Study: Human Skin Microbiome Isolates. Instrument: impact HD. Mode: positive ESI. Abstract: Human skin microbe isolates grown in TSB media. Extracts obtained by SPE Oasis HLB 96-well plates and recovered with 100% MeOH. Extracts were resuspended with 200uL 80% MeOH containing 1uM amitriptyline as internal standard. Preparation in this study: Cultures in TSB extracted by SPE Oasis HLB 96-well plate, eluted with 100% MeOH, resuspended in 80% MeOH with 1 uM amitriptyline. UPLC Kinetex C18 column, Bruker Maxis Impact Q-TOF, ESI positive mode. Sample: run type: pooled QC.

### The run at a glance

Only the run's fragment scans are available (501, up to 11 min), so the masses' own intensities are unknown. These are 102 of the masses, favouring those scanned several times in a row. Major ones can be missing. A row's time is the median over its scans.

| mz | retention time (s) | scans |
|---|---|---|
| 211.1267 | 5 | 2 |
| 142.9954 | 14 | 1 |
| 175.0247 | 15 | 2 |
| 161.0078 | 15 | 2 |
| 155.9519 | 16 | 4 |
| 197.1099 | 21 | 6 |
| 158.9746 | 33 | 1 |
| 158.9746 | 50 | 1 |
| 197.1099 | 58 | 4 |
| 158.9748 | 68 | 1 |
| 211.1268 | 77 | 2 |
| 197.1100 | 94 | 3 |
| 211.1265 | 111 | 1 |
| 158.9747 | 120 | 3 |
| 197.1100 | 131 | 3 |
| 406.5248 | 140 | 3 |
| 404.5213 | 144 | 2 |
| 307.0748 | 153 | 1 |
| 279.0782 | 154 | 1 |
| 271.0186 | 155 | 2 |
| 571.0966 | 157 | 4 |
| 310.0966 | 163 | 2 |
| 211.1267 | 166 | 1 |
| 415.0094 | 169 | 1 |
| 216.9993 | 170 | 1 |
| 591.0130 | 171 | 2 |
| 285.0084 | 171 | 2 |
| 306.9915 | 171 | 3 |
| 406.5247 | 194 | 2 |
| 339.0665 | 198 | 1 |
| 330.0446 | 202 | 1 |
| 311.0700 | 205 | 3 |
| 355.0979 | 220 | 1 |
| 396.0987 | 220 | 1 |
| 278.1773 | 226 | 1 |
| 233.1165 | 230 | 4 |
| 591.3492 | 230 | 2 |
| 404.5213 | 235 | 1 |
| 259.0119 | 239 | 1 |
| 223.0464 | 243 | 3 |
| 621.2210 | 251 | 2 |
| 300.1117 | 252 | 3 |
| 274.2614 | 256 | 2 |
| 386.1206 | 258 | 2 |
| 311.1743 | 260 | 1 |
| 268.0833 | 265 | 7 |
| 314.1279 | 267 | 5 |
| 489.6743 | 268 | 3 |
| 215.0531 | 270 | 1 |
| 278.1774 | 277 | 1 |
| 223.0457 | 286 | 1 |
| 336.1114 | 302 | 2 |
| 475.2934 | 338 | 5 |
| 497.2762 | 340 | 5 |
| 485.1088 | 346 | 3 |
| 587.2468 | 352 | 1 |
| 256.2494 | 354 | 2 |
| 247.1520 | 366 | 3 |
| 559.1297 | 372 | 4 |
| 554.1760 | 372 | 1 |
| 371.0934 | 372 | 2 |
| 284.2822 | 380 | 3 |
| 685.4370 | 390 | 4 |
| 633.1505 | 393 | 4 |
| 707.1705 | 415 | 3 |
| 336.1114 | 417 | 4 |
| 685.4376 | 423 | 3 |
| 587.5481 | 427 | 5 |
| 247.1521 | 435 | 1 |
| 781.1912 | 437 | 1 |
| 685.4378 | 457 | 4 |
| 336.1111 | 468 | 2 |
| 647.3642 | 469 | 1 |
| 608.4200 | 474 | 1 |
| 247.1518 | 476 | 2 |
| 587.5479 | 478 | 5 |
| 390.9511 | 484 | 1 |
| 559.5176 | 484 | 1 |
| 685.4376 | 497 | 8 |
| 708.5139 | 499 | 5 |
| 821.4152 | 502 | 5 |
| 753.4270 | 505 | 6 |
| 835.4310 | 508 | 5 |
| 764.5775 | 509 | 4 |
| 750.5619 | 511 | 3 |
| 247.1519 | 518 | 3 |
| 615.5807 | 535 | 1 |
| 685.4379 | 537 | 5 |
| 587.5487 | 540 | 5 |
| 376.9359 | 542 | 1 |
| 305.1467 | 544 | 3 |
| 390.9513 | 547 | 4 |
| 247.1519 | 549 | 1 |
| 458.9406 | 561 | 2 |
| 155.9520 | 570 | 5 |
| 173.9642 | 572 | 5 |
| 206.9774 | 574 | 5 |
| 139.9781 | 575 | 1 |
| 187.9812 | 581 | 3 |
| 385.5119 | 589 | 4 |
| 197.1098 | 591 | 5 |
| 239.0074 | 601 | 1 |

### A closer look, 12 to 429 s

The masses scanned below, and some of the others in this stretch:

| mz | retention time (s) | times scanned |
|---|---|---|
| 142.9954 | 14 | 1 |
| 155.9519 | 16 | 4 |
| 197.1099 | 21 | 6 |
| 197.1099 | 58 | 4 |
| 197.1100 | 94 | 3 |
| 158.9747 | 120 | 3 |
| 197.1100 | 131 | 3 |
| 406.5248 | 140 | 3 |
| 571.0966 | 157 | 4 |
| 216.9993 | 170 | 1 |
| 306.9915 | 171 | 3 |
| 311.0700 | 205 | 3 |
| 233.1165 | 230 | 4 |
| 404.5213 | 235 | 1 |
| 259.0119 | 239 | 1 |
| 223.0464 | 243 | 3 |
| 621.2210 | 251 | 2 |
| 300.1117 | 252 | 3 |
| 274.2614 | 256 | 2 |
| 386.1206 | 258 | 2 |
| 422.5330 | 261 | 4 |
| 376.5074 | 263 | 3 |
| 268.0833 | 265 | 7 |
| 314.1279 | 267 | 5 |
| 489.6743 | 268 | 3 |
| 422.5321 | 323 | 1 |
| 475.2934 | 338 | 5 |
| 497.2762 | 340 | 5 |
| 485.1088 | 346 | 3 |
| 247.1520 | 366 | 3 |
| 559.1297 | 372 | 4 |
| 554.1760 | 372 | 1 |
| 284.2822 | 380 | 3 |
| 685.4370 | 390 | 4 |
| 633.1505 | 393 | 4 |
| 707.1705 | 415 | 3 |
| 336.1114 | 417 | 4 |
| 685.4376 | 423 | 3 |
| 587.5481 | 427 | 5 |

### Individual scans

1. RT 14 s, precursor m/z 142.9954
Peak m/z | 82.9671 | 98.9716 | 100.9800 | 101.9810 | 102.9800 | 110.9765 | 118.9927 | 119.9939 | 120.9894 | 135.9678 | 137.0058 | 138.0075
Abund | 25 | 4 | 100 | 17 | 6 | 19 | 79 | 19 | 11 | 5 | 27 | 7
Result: Likely chromium adduct ion: CrC7H7+.

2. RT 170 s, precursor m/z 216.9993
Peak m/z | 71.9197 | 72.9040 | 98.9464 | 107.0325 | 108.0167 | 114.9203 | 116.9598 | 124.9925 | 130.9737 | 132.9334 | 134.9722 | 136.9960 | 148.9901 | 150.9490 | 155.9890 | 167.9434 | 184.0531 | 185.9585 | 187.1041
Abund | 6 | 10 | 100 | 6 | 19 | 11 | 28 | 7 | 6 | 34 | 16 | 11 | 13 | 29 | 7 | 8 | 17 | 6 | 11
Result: Reads as inorganic or metal-containing ion.

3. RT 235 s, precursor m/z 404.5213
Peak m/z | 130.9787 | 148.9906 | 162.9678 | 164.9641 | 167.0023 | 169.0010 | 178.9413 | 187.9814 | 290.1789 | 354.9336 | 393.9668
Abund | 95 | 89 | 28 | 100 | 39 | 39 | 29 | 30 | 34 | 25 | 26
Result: Reads as inorganic or metal-containing ion.

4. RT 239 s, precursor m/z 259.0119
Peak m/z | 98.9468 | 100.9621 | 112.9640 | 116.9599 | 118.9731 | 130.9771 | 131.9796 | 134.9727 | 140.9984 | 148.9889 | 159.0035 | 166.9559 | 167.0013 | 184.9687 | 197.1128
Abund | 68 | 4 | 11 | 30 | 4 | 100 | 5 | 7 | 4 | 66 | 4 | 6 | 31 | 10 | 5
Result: Reads as inorganic or metal-containing ion. A better scan would help confirm this.

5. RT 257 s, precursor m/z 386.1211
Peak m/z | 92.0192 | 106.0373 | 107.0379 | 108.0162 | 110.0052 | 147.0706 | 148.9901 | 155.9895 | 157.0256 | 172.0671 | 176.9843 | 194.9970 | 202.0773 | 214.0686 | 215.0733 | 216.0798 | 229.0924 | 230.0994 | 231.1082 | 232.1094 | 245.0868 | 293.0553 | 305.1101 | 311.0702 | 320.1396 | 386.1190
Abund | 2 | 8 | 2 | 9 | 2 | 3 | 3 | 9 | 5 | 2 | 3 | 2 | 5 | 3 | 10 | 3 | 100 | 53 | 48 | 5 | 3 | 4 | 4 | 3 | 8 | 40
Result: Tentative formulas, best first: C16H24N3O4S2+ 0.21.

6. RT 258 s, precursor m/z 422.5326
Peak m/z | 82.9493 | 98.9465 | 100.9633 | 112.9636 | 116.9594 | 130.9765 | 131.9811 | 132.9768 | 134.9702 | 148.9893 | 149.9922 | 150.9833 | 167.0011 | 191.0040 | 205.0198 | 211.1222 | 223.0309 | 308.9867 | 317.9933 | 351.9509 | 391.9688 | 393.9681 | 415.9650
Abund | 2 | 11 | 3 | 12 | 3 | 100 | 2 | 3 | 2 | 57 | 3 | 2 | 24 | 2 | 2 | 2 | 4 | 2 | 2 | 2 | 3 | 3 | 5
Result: Reads as inorganic or metal-containing ion.

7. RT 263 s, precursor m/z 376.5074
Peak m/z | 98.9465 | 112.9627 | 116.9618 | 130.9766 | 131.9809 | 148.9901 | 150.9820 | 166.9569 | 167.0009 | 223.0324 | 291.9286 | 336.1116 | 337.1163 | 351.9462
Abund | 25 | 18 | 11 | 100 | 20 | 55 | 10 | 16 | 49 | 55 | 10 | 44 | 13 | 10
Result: Reads as inorganic or metal-containing ion. A better scan would help confirm this.

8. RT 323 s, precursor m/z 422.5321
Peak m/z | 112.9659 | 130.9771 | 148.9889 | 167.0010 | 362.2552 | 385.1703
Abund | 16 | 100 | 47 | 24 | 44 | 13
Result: Reads as inorganic or metal-containing ion. A better scan would help confirm this.

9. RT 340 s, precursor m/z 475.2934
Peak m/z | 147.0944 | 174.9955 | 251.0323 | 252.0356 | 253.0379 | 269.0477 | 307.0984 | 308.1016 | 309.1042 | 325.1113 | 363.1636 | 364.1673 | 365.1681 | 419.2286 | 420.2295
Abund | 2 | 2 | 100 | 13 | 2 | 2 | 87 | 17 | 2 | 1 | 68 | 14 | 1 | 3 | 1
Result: Ion formula probably C26H35N8O+. Another ion of the same compound would help confirm this. Much of the strong signal is not assigned to this ion.

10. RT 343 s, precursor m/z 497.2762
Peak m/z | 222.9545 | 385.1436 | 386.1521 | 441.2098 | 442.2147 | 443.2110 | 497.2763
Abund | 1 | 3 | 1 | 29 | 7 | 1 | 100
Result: Ion formula probably C26H34N8NaO+. A better scan would help confirm this.

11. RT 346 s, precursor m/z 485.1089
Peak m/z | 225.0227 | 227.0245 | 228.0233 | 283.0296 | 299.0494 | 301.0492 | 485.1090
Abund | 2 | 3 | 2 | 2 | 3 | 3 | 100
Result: Reads as siloxane background ion. A better scan would help confirm this.

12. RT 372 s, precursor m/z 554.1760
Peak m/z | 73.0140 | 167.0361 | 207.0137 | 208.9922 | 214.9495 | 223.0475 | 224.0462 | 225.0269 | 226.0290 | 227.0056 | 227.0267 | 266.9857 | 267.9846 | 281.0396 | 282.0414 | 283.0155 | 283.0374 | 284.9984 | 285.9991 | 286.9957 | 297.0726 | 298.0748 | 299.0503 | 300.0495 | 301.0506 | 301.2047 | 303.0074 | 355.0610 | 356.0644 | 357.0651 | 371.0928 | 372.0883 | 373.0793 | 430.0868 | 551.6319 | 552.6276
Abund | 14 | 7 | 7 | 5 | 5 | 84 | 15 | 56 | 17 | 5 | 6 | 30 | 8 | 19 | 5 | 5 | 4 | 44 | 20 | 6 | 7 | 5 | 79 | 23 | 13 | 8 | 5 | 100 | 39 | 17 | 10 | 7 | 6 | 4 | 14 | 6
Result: Ion formula probably C26H29ClN7O3S+. Another ion of the same compound would help confirm this.

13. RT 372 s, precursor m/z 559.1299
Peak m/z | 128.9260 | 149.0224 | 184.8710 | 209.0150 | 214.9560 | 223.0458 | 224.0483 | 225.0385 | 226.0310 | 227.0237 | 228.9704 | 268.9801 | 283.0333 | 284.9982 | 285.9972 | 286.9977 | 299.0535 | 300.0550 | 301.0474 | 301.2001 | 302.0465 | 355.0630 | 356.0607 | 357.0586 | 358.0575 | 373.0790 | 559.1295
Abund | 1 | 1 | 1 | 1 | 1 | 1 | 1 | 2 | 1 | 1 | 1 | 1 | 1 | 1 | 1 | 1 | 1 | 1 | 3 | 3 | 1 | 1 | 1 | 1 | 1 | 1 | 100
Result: Ion formula probably C26H25ClN6NaO3S+. A better scan would help confirm this.
Candidates for C26H25ClN6O3S [M+Na]+, with the chance of each:
N#CCCN(C1CCCC1)S(=O)(=O)c1ccc(Nc2ncc3c(n2)-c2ccc(Cl)cc2NC(=O)C3)cc1: 8%
[C-]#[N+]CCN(C1CCCC1)S(=O)(=O)c1ccc(Nc2ncc3c(n2)-c2ccc(Cl)cc2NC(=O)C3)cc1: 3%
none of these: 89%

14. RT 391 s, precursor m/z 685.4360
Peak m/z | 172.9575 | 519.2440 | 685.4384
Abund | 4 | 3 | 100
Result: Ion formula probably C42H63NaO4P+. A better scan would help confirm this.

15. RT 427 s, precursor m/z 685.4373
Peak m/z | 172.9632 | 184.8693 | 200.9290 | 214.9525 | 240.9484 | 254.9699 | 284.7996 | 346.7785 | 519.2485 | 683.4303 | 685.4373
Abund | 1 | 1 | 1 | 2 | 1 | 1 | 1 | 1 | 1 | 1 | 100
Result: Ion formula probably C37H67O7P2+. A better scan would help confirm this.

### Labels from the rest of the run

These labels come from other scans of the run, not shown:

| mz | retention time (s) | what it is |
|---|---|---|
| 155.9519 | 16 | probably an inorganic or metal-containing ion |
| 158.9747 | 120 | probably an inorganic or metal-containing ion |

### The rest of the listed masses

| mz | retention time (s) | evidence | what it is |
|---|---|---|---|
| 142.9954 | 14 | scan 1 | probably a chromium adduct ion |
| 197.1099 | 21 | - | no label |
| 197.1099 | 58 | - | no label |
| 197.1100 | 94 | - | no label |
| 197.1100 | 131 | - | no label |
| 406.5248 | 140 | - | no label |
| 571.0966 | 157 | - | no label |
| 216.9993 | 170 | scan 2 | probably an inorganic or metal-containing ion |
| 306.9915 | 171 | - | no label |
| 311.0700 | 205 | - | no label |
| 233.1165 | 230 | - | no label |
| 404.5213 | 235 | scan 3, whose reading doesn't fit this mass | no label |
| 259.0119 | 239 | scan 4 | probably an inorganic or metal-containing ion |
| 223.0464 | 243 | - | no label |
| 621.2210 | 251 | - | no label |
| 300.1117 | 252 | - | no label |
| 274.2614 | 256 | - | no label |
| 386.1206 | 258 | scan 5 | no label |
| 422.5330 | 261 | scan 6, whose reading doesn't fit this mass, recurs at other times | no label (perhaps background, or a peak's tail) |
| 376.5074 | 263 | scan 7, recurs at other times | probably an inorganic or metal-containing ion (perhaps background, or a peak's tail) |
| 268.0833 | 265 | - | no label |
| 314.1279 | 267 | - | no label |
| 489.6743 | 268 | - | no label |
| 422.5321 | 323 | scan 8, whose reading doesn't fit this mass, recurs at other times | no label (perhaps background, or a peak's tail) |
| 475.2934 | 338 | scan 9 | tentatively C26H35N8O+ (the spectrum may be mixed) |
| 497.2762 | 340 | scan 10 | tentatively C26H34N8NaO+ |
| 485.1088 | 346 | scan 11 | probably a siloxane background ion |
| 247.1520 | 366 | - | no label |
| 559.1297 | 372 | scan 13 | tentatively C26H25ClN6NaO3S+ |
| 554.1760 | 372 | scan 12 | tentatively C26H29ClN7O3S+ |
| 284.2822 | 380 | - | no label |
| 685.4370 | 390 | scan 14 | tentatively C42H63NaO4P+ |
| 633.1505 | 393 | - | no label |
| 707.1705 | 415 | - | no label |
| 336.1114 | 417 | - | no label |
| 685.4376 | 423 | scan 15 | tentatively C37H67O7P2+ |
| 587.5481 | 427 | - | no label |